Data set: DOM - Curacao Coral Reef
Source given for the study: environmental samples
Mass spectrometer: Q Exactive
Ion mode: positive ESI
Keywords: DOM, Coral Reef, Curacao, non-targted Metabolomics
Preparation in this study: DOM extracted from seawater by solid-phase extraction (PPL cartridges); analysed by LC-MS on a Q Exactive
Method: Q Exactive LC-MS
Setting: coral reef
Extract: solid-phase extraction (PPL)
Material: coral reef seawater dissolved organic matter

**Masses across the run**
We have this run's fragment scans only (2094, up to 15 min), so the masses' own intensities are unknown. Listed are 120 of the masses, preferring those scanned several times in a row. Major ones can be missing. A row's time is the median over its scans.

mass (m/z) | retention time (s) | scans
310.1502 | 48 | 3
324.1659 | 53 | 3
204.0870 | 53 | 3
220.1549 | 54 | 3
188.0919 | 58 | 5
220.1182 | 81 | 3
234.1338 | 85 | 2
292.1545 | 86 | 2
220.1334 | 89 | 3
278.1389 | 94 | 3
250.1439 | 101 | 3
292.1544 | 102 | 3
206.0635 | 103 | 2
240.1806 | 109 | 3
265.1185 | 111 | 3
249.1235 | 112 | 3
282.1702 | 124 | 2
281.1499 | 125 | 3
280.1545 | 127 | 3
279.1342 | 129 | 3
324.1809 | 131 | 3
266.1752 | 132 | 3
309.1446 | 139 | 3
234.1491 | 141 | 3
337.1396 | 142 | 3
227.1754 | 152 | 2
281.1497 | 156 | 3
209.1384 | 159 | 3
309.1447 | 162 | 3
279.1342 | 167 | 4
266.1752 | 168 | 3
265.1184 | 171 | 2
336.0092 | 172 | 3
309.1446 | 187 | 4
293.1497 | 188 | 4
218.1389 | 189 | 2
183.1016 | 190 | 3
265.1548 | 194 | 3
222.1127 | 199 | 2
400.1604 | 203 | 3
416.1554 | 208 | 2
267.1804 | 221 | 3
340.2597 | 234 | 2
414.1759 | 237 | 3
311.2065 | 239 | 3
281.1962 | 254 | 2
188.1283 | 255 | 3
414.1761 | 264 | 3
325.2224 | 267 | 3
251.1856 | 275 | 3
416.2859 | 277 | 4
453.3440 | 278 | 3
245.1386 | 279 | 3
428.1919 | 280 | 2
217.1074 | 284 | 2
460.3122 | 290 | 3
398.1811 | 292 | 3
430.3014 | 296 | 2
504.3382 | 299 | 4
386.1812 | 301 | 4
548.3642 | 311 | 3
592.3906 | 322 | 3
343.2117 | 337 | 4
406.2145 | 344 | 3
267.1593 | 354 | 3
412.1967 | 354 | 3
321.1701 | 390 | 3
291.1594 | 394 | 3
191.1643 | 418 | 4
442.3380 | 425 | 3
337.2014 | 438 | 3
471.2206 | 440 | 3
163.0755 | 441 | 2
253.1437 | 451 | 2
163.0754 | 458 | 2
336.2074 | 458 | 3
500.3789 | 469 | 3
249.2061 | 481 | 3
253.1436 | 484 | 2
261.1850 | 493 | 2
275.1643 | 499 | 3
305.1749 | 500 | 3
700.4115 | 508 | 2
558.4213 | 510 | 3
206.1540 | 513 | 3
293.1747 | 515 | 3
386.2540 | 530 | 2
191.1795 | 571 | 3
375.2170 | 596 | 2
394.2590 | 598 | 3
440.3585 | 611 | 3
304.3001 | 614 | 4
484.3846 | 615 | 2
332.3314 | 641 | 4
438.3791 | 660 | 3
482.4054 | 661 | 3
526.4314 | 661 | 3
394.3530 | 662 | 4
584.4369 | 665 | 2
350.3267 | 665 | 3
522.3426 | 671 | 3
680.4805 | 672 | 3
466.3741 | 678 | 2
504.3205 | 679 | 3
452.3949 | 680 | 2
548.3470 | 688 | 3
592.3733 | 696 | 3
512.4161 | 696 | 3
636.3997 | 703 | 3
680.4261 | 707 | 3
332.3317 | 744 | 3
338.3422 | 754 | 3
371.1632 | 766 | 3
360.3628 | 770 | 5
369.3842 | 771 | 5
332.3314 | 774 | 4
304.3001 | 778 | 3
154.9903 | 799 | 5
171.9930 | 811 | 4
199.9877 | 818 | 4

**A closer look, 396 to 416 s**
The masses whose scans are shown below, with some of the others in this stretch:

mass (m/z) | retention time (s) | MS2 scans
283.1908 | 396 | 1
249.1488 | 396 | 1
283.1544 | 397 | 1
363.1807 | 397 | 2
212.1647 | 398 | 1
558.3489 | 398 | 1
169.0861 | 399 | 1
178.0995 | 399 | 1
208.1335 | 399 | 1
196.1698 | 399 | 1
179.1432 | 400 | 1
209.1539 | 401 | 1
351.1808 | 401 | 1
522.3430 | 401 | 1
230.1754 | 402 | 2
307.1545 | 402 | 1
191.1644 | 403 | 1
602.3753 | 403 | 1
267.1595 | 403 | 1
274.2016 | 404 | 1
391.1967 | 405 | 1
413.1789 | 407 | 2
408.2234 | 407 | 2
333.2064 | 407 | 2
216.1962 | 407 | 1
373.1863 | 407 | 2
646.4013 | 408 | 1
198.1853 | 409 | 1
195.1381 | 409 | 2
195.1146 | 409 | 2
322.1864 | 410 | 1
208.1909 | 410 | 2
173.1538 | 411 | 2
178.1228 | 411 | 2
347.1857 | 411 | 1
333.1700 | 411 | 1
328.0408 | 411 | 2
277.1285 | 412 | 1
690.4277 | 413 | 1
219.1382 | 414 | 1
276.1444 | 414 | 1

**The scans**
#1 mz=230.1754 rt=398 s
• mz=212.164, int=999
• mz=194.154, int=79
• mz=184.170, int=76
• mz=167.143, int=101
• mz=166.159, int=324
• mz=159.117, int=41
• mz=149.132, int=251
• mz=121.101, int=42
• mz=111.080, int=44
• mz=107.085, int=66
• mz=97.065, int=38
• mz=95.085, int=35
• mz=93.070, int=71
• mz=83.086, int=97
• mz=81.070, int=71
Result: C12H24NO3+; most likely C12H23NO3 as [M+H]+. No structure assigned.
Ranked candidates for C12H23NO3 [M+H]+:
  12-amino-12-oxododecanoic acid, NC(=O)CCCCCCCCCCC(=O)O (in silico) (0.21)
  not listed (0.79)
Peak formulas, by exact mass:
  212.164 = C12H22NO2+
  194.154 = C12H20NO+
  184.170 = C11H22NO+
  167.143 = C11H19O+
  166.159 = C11H20N+
  159.117 = C12H15+
  149.132 = C11H17+
  121.101 = C9H13+
  111.080 = C7H11O+
  107.085 = C8H11+
  93.070 = C7H9+
  83.086 = C6H11+
  81.070 = C6H9+

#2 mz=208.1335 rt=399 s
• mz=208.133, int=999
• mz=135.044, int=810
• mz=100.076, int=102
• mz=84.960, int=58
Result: The ion is C12H18NO2+.
Peak formulas, by exact mass:
  208.133 = C12H18NO2+ precursor
  135.044 = C8H7O2+
  100.076 = C5H10NO+

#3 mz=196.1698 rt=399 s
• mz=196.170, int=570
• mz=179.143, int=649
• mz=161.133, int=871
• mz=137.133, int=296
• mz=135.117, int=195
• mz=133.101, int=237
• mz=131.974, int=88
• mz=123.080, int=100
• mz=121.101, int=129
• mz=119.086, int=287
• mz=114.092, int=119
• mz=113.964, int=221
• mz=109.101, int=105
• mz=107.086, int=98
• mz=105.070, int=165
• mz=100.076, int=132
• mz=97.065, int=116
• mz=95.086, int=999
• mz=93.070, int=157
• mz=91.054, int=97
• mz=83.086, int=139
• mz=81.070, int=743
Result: The ion is C12H22NO+.
Peak formulas, by exact mass:
  196.170 = C12H22NO+ precursor
  179.143 = C12H19O+
  161.133 = C12H17+
  137.133 = C10H17+
  135.117 = C10H15+
  133.101 = C10H13+
  123.080 = C8H11O+
  121.101 = C9H13+
  119.086 = C9H11+
  114.092 = C6H12NO+
  109.101 = C8H13+
  107.086 = C8H11+
  105.070 = C8H9+
  100.076 = C5H10NO+
  97.065 = C6H9O+
  95.086 = C7H11+
  93.070 = C7H9+
  91.054 = C7H7+
  83.086 = C6H11+
  81.070 = C6H9+

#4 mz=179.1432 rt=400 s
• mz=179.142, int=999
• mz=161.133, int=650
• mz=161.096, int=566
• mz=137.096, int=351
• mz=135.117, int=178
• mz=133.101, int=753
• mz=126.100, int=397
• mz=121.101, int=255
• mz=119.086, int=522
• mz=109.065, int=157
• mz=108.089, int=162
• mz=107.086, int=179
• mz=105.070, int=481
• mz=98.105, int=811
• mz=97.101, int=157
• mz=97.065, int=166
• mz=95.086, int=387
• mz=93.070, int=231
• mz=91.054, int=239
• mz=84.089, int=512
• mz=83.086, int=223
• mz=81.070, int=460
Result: The ion is C12H19O+.
Peak formulas, by exact mass:
  179.142 = C12H19O+ precursor
  161.133 = C12H17+
  137.096 = C9H13O+
  135.117 = C10H15+
  133.101 = C10H13+
  121.101 = C9H13+
  119.086 = C9H11+
  109.065 = C7H9O+
  107.086 = C8H11+
  105.070 = C8H9+
  97.101 = C7H13+
  97.065 = C6H9O+
  95.086 = C7H11+
  93.070 = C7H9+
  91.054 = C7H7+
  83.086 = C6H11+
  81.070 = C6H9+

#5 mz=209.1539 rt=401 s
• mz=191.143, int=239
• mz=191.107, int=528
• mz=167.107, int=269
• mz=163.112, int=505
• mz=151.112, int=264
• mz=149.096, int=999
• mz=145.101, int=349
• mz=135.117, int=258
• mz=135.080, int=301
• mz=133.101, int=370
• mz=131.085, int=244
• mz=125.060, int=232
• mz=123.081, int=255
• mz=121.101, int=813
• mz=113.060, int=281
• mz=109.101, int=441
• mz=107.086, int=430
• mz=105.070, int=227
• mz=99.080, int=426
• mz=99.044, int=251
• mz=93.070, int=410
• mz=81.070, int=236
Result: The ion is C13H21O2+.
Peak formulas, by exact mass:
  191.143 = C13H19O+
  167.107 = C10H15O2+
  163.112 = C11H15O+
  151.112 = C10H15O+
  149.096 = C10H13O+
  145.101 = C11H13+
  135.117 = C10H15+
  135.080 = C9H11O+
  133.101 = C10H13+
  131.085 = C10H11+
  125.060 = C7H9O2+
  123.081 = C8H11O+
  121.101 = C9H13+
  113.060 = C6H9O2+
  109.101 = C8H13+
  107.086 = C8H11+
  105.070 = C8H9+
  99.080 = C6H11O+
  99.044 = C5H7O2+
  93.070 = C7H9+
  81.070 = C6H9+

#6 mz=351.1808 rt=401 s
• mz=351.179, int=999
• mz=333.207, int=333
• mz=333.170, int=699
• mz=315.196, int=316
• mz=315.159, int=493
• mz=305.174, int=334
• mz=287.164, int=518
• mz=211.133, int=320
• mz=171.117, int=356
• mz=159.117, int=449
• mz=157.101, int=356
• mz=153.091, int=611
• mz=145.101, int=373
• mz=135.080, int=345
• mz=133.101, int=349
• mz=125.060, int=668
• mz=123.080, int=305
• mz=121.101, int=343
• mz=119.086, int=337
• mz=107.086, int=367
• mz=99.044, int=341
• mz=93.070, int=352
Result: C19H27O6+; most likely C19H26O6 as [M+H]+. No structure assigned.
Peak formulas, by exact mass:
  351.179 = C19H27O6+ precursor
  333.170 = C19H25O5+
  315.159 = C19H23O4+
  305.174 = C18H25O4+
  287.164 = C18H23O3+
  211.133 = C12H19O3+
  171.117 = C13H15+
  159.117 = C12H15+
  157.101 = C12H13+
  153.091 = C9H13O2+
  145.101 = C11H13+
  135.080 = C9H11O+
  133.101 = C10H13+
  125.060 = C7H9O2+
  123.080 = C8H11O+
  121.101 = C9H13+
  119.086 = C9H11+
  107.086 = C8H11+
  99.044 = C5H7O2+
  93.070 = C7H9+

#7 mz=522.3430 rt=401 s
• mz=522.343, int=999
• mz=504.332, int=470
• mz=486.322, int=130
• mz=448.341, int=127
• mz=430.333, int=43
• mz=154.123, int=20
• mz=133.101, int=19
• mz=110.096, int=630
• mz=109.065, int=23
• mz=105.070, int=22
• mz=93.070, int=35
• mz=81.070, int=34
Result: The ion is C29H48NO7+.
Peak formulas, by exact mass:
  522.343 = C29H48NO7+ precursor
  504.332 = C29H46NO6+
  486.322 = C29H44NO5+
  448.341 = C27H46NO4+
  430.333 = C27H44NO3+
  110.096 = C7H12N+
  93.070 = C7H9+
  81.070 = C6H9+

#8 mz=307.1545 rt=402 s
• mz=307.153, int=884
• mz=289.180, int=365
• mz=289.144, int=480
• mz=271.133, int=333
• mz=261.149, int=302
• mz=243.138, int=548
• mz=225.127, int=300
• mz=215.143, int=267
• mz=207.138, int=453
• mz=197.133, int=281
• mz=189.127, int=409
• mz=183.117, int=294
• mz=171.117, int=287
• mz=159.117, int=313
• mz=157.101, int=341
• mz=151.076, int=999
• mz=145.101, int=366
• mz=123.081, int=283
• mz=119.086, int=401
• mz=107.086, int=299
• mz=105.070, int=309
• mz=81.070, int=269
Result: C17H23O5+; most likely C17H22O5 as [M+H]+. No structure assigned.
Peak formulas, by exact mass:
  307.153 = C17H23O5+ precursor
  289.144 = C17H21O4+
  271.133 = C17H19O3+
  261.149 = C16H21O3+
  243.138 = C16H19O2+
  225.127 = C16H17O+
  215.143 = C15H19O+
  207.138 = C13H19O2+
  197.133 = C15H17+
  189.127 = C13H17O+
  183.117 = C14H15+
  171.117 = C13H15+
  159.117 = C12H15+
  157.101 = C12H13+
  151.076 = C9H11O2+
  145.101 = C11H13+
  123.081 = C8H11O+
  119.086 = C9H11+
  107.086 = C8H11+
  105.070 = C8H9+
  81.070 = C6H9+

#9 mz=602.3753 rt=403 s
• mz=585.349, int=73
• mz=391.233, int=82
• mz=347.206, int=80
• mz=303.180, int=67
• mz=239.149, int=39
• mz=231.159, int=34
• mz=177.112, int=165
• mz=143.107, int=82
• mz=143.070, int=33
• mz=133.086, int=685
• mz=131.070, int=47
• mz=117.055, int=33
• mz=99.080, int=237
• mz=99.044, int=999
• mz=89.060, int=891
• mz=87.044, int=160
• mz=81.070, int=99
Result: C27H56NO13+; most likely C27H52O13 as [M+NH4]+. No structure assigned.
Peak formulas, by exact mass:
  585.349 = C27H53O13+
  303.180 = C15H27O6+
  177.112 = C8H17O4+
  143.107 = C8H15O2+
  133.086 = C6H13O3+
  131.070 = C6H11O3+
  99.080 = C6H11O+
  99.044 = C5H7O2+
  89.060 = C4H9O2+
  87.044 = C4H7O2+
  81.070 = C6H9+

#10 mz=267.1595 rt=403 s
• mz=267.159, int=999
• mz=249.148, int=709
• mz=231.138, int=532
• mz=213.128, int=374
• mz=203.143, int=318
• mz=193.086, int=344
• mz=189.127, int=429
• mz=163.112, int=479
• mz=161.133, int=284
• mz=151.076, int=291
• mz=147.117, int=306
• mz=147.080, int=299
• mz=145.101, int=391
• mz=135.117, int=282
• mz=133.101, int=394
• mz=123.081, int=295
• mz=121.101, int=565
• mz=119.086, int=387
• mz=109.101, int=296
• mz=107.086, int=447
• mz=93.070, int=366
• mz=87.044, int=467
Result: The ion is C15H23O4+.
Peak formulas, by exact mass:
  267.159 = C15H23O4+ precursor
  249.148 = C15H21O3+
  231.138 = C15H19O2+
  213.128 = C15H17O+
  203.143 = C14H19O+
  193.086 = C11H13O3+
  189.127 = C13H17O+
  163.112 = C11H15O+
  161.133 = C12H17+
  151.076 = C9H11O2+
  147.117 = C11H15+
  147.080 = C10H11O+
  145.101 = C11H13+
  135.117 = C10H15+
  133.101 = C10H13+
  123.081 = C8H11O+
  121.101 = C9H13+
  119.086 = C9H11+
  109.101 = C8H13+
  107.086 = C8H11+
  93.070 = C7H9+
  87.044 = C4H7O2+

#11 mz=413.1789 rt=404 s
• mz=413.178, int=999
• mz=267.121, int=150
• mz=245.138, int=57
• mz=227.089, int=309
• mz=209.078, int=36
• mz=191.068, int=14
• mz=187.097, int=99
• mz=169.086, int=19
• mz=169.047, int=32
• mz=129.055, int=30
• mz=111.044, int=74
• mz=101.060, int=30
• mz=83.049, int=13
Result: C18H30NaO9+; most likely C18H30O9 as [M+Na]+. No structure assigned.
Peak formulas, by exact mass:
  413.178 = C18H30NaO9+ precursor
  267.121 = C12H20NaO5+
  245.138 = C12H21O5+
  227.089 = C9H16NaO5+
  209.078 = C9H14NaO4+
  191.068 = C9H12NaO3+
  187.097 = C9H15O4+
  169.086 = C9H13O3+
  169.047 = C6H10NaO4+
  129.055 = C6H9O3+
  111.044 = C6H7O2+
  101.060 = C5H9O2+
  83.049 = C5H7O+

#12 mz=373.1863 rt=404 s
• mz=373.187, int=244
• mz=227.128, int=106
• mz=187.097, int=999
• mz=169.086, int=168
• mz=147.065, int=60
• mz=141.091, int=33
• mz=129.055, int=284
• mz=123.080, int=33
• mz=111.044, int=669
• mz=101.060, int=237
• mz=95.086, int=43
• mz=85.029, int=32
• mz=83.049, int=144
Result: Elutes with scan 11, and together they fit one molecule, C18H30O9, as [M+Na]+ there and [M+H-H2O]+ here. That would make the ion C18H29O8+.
Peak formulas, by exact mass:
  373.187 = C18H29O8+ precursor
  227.128 = C12H19O4+
  187.097 = C9H15O4+
  169.086 = C9H13O3+
  147.065 = C6H11O4+
  129.055 = C6H9O3+
  111.044 = C6H7O2+
  101.060 = C5H9O2+
  95.086 = C7H11+
  83.049 = C5H7O+

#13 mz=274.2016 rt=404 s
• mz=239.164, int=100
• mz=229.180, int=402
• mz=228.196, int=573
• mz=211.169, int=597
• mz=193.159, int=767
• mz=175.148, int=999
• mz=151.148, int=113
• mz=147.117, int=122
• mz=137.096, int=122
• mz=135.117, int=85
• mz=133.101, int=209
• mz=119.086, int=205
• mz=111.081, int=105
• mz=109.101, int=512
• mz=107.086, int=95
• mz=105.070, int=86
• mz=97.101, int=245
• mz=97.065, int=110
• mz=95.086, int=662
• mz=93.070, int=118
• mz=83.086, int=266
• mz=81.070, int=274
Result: The ion is C14H28NO4+.
Peak formulas, by exact mass:
  239.164 = C14H23O3+
  229.180 = C13H25O3+
  228.196 = C13H26NO2+
  211.169 = C13H23O2+
  193.159 = C13H21O+
  175.148 = C13H19+
  151.148 = C11H19+
  147.117 = C11H15+
  137.096 = C9H13O+
  135.117 = C10H15+
  133.101 = C10H13+
  119.086 = C9H11+
  111.081 = C7H11O+
  109.101 = C8H13+
  107.086 = C8H11+
  105.070 = C8H9+
  97.101 = C7H13+
  97.065 = C6H9O+
  95.086 = C7H11+
  93.070 = C7H9+
  83.086 = C6H11+
  81.070 = C6H9+

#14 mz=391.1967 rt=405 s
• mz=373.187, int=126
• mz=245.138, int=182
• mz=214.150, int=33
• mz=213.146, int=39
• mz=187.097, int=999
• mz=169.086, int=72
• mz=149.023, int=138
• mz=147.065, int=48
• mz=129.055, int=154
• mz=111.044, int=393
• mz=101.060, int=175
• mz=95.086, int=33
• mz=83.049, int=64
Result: Appears at about the same time as scan 11, and the two masses fit one molecule, C18H30O9, as [M+Na]+ there and [M+H]+ here. That would make the ion C18H31O9+.
Peak formulas, by exact mass:
  373.187 = C18H29O8+
  245.138 = C12H21O5+
  187.097 = C9H15O4+
  169.086 = C9H13O3+
  149.023 = C8H5O3+
  147.065 = C6H11O4+
  129.055 = C6H9O3+
  111.044 = C6H7O2+
  101.060 = C5H9O2+
  83.049 = C5H7O+

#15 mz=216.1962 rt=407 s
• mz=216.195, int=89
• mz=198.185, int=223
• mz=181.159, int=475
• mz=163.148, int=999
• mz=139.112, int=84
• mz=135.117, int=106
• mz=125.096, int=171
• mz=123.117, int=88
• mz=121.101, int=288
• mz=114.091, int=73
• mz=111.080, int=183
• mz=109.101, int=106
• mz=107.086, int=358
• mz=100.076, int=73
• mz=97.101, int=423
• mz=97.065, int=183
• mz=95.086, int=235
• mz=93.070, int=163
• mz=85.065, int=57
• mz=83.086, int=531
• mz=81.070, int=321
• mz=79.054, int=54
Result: The ion is C12H26NO2+.
Peak formulas, by exact mass:
  216.195 = C12H26NO2+ precursor
  198.185 = C12H24NO+
  181.159 = C12H21O+
  163.148 = C12H19+
  139.112 = C9H15O+
  135.117 = C10H15+
  123.117 = C9H15+
  121.101 = C9H13+
  114.091 = C6H12NO+
  111.080 = C7H11O+
  109.101 = C8H13+
  107.086 = C8H11+
  100.076 = C5H10NO+
  97.101 = C7H13+
  97.065 = C6H9O+
  95.086 = C7H11+
  93.070 = C7H9+
  85.065 = C5H9O+
  83.086 = C6H11+
  81.070 = C6H9+
  79.054 = C6H7+

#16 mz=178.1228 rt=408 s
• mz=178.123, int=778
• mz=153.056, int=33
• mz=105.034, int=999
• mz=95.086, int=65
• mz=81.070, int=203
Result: The ion is C11H16NO+.
Peak formulas, by exact mass:
  178.123 = C11H16NO+ precursor
  105.034 = C7H5O+
  95.086 = C7H11+
  81.070 = C6H9+

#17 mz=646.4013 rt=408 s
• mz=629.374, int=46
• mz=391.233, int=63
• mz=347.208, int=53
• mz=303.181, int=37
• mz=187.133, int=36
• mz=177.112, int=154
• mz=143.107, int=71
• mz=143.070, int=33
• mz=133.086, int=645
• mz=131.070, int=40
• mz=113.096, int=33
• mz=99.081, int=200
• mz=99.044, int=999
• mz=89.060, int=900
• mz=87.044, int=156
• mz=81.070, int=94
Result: C29H60NO14+; most likely C29H56O14 as [M+NH4]+. No structure assigned.
Ranked candidates for C29H56O14 [M+NH4]+:
  C#CCOCCOCCOCCOCCOCCOCCOCCOCCOCCOCCOCCOCCOCCO (0.21)
  not listed (0.79)
Peak formulas, by exact mass:
  629.374 = C29H57O14+
  177.112 = C8H17O4+
  143.107 = C8H15O2+
  133.086 = C6H13O3+
  131.070 = C6H11O3+
  99.081 = C6H11O+
  99.044 = C5H7O2+
  89.060 = C4H9O2+
  87.044 = C4H7O2+
  81.070 = C6H9+

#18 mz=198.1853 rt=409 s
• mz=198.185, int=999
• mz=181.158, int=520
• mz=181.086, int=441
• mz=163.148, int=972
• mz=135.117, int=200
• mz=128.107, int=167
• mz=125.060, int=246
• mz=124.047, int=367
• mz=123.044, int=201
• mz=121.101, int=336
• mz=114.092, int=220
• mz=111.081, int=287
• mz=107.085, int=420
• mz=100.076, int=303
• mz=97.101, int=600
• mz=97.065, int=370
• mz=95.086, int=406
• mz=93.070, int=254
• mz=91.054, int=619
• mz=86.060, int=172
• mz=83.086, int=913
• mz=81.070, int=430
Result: The ion is C12H24NO+.
Peak formulas, by exact mass:
  198.185 = C12H24NO+ precursor
  181.158 = C12H21O+
  163.148 = C12H19+
  135.117 = C10H15+
  128.107 = C7H14NO+
  121.101 = C9H13+
  114.092 = C6H12NO+
  111.081 = C7H11O+
  107.085 = C8H11+
  100.076 = C5H10NO+
  97.101 = C7H13+
  97.065 = C6H9O+
  95.086 = C7H11+
  93.070 = C7H9+
  91.054 = C7H7+
  86.060 = C4H8NO+
  83.086 = C6H11+
  81.070 = C6H9+

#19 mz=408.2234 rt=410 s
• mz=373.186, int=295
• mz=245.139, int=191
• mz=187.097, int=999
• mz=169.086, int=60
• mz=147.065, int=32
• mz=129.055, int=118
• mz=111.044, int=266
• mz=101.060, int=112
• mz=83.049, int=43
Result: Comes out with scan 11, and together they fit one molecule, C18H30O9, as [M+Na]+ there and [M+NH4]+ here. So this ion is probably C18H34NO9+.
Ranked candidates for C18H30O9 [M+NH4]+:
  CC(COC(=O)CCCCC(=O)O)OCC(C)OC(=O)CCCCC(=O)O (0.19)
  CC(COCC(C)OC(=O)CCCCC(=O)O)OC(=O)CCCCC(=O)O (in silico) (0.08)
  not listed (0.73)
Peak formulas, by exact mass:
  373.186 = C18H29O8+
  245.139 = C12H21O5+
  187.097 = C9H15O4+
  169.086 = C9H13O3+
  129.055 = C6H9O3+
  111.044 = C6H7O2+
  101.060 = C5H9O2+
  83.049 = C5H7O+

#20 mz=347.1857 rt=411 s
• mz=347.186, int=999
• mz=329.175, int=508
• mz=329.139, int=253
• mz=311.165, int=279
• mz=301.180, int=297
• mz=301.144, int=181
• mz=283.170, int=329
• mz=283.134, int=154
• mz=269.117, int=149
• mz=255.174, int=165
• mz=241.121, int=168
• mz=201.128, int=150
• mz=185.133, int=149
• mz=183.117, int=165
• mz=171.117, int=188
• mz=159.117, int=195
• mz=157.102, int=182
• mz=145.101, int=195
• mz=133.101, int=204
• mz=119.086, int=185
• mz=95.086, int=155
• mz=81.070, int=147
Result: The ion is C20H27O5+.
Peak formulas, by exact mass:
  347.186 = C20H27O5+ precursor
  329.175 = C20H25O4+
  311.165 = C20H23O3+
  301.180 = C19H25O3+
  301.144 = C18H21O4+
  283.170 = C19H23O2+
  269.117 = C17H17O3+
  255.174 = C18H23O+
  241.121 = C16H17O2+
  201.128 = C14H17O+
  185.133 = C14H17+
  183.117 = C14H15+
  171.117 = C13H15+
  159.117 = C12H15+
  157.102 = C12H13+
  145.101 = C11H13+
  133.101 = C10H13+
  119.086 = C9H11+
  95.086 = C7H11+
  81.070 = C6H9+

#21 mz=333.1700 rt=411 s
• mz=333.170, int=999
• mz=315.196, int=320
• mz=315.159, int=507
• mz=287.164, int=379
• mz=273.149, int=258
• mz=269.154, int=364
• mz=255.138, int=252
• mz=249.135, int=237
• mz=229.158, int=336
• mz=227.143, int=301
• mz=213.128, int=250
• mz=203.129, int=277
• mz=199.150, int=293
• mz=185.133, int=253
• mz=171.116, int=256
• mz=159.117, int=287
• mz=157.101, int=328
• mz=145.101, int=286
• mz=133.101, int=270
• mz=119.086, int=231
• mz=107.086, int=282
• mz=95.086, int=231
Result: The ion is C19H25O5+.
Peak formulas, by exact mass:
  333.170 = C19H25O5+ precursor
  315.159 = C19H23O4+
  287.164 = C18H23O3+
  273.149 = C17H21O3+
  269.154 = C18H21O2+
  255.138 = C17H19O2+
  229.158 = C16H21O+
  227.143 = C16H19O+
  213.128 = C15H17O+
  185.133 = C14H17+
  171.116 = C13H15+
  159.117 = C12H15+
  157.101 = C12H13+
  145.101 = C11H13+
  133.101 = C10H13+
  119.086 = C9H11+
  107.086 = C8H11+
  95.086 = C7H11+

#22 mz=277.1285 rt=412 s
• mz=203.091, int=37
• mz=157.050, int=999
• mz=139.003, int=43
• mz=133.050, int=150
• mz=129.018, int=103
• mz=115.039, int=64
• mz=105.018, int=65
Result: Putatively Triethyl citrate (C12H20O7, [M+H]+): CCOC(=O)CC(O)(CC(=O)OCC)C(=O)OCC.
Peak formulas, by exact mass:
  203.091 = C9H15O5+
  157.050 = C7H9O4+
  133.050 = C5H9O4+
  129.018 = C5H5O4+
  115.039 = C5H7O3+
  105.018 = C3H5O4+

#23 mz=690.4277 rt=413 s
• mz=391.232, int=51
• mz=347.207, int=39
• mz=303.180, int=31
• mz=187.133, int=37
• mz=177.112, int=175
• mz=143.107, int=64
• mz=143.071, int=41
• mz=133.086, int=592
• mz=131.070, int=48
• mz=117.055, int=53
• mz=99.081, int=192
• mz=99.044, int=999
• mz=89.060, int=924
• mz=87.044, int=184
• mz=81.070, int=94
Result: C31H64NO15+; most likely C31H60O15 as [M+NH4]+. No structure assigned. Class: Organooxygen compounds.
Ranked candidates for C31H60O15 [M+NH4]+:
  C#CCOCCOCCOCCOCCOCCOCCOCCOCCOCCOCCOCCOCCOCCOCCO (0.19)
  C=CC(=O)OCCOCCOCCOCCOCCOCCOCCOCCOCCOCCOCCOCCOCCOCC (0.06)
  not listed (0.75)
Peak formulas, by exact mass:
  177.112 = C8H17O4+
  143.107 = C8H15O2+
  143.071 = C7H11O3+
  133.086 = C6H13O3+
  131.070 = C6H11O3+
  117.055 = C5H9O3+
  99.081 = C6H11O+
  99.044 = C5H7O2+
  89.060 = C4H9O2+
  87.044 = C4H7O2+
  81.070 = C6H9+

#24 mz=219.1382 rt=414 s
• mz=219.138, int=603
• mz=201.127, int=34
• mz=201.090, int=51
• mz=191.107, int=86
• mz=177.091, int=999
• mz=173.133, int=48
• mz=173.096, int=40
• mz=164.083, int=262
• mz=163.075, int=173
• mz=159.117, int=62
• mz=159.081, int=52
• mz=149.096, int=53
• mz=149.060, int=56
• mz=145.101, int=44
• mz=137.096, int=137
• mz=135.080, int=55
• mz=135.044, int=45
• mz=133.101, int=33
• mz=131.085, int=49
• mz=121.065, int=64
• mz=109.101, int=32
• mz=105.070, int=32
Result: The ion is C14H19O2+.
Ranked candidates for C14H18O2 [M+H]+:
  2,2,7,7-tetramethyl-3,6-dihydrofuro[3,2-g][1]benzofuran, CC1(C)Cc2ccc3c(c2O1)OC(C)(C)C3 (0.07)
  3,8-dimethyl-2,3,4,7,8,9-hexahydropyrano[2,3-g]chromene, CC1COc2cc3c(cc2C1)OCC(C)C3 (0.05)
  2,2-dimethyl-7-(2-methylprop-2-enoxy)-3H-1-benzofuran, C=C(C)COc1cccc2c1OC(C)(C)C2 (0.04)
  not listed (0.84)
Peak formulas, by exact mass:
  219.138 = C14H19O2+ precursor
  191.107 = C12H15O2+
  177.091 = C11H13O2+
  173.133 = C13H17+
  164.083 = C10H12O2+•
  163.075 = C10H11O2+
  159.117 = C12H15+
  159.081 = C11H11O+
  149.096 = C10H13O+
  149.060 = C9H9O2+
  145.101 = C11H13+
  137.096 = C9H13O+
  135.080 = C9H11O+
  135.044 = C8H7O2+
  131.085 = C10H11+
  121.065 = C8H9O+

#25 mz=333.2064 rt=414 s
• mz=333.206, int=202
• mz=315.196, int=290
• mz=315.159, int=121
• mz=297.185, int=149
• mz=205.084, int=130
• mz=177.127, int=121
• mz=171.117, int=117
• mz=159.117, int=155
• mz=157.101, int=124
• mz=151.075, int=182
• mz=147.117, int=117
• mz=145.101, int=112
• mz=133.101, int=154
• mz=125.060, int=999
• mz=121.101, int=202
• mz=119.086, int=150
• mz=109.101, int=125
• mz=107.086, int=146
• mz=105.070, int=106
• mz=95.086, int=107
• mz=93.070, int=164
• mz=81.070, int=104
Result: The ion is C20H29O4+.
Peak formulas, by exact mass:
  333.206 = C20H29O4+ precursor
  315.196 = C20H27O3+
  297.185 = C20H25O2+
  177.127 = C12H17O+
  171.117 = C13H15+
  159.117 = C12H15+
  157.101 = C12H13+
  151.075 = C9H11O2+
  147.117 = C11H15+
  145.101 = C11H13+
  133.101 = C10H13+
  125.060 = C7H9O2+
  121.101 = C9H13+
  119.086 = C9H11+
  109.101 = C8H13+
  107.086 = C8H11+
  105.070 = C8H9+
  95.086 = C7H11+
  93.070 = C7H9+
  81.070 = C6H9+

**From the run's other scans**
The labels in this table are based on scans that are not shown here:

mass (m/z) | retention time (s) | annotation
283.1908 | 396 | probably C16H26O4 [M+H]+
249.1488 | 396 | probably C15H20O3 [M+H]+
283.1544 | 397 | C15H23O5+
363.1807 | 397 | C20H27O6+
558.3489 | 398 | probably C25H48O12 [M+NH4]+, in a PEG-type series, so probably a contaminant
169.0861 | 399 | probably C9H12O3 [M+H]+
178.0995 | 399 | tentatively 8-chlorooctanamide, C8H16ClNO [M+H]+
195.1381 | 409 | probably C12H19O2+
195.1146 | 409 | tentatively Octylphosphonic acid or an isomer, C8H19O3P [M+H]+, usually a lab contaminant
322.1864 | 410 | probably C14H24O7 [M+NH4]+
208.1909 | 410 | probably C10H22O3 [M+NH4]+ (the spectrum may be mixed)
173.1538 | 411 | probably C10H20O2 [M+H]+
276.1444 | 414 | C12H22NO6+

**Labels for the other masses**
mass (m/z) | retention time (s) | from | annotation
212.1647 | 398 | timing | probably [M+H-H2O]+ of the molecule that gives 230.1754 (C12H23NO3)
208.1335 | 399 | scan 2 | C12H18NO2+
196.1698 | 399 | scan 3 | C12H22NO+
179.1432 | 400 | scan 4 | C12H19O+
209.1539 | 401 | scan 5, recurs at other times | C13H21O2+ (perhaps background, or a peak's tail)
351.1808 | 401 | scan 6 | probably C19H26O6 [M+H]+
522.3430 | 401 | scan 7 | C29H48NO7+
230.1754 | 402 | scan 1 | probably C12H23NO3 [M+H]+
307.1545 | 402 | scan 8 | probably C17H22O5 [M+H]+
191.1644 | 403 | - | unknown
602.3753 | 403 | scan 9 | probably C27H52O13 [M+NH4]+, in a PEG-type series, so probably a contaminant
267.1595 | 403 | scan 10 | C15H23O4+
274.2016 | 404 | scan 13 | C14H28NO4+
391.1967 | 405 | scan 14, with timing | probably [M+H]+ of the molecule that gives 408.2234 (C18H30O9)
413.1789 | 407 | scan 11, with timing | probably [M+Na]+ of the molecule that gives 408.2234 (C18H30O9)
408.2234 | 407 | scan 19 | probably C18H30O9 [M+NH4]+
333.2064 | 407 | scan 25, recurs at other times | C20H29O4+ (perhaps background, or a peak's tail)
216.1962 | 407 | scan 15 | C12H26NO2+
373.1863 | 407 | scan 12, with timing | probably [M+H-H2O]+ of the molecule that gives 408.2234 (C18H30O9)
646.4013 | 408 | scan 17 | probably C29H56O14 [M+NH4]+, in a PEG-type series, so probably a contaminant
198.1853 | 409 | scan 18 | C12H24NO+
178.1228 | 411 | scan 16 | C11H16NO+
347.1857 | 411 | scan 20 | C20H27O5+
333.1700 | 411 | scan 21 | C19H25O5+
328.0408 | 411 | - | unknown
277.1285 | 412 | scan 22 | putatively Triethyl citrate, C12H20O7 [M+H]+, usually a lab contaminant
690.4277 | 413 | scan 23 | probably C31H60O15 [M+NH4]+, in a PEG-type series, so probably a contaminant
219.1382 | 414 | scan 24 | C14H19O2+

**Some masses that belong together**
- At 402 s, 2 masses probably come from one molecule, C12H23NO3: 230.1754 [M+H]+ and 212.1647 [M+H-H2O]+.
- At 407 s, 4 masses probably come from one molecule, C18H30O9: 408.2234 [M+NH4]+, 391.1967 [M+H]+, 413.1789 [M+Na]+ and 373.1863 [M+H-H2O]+.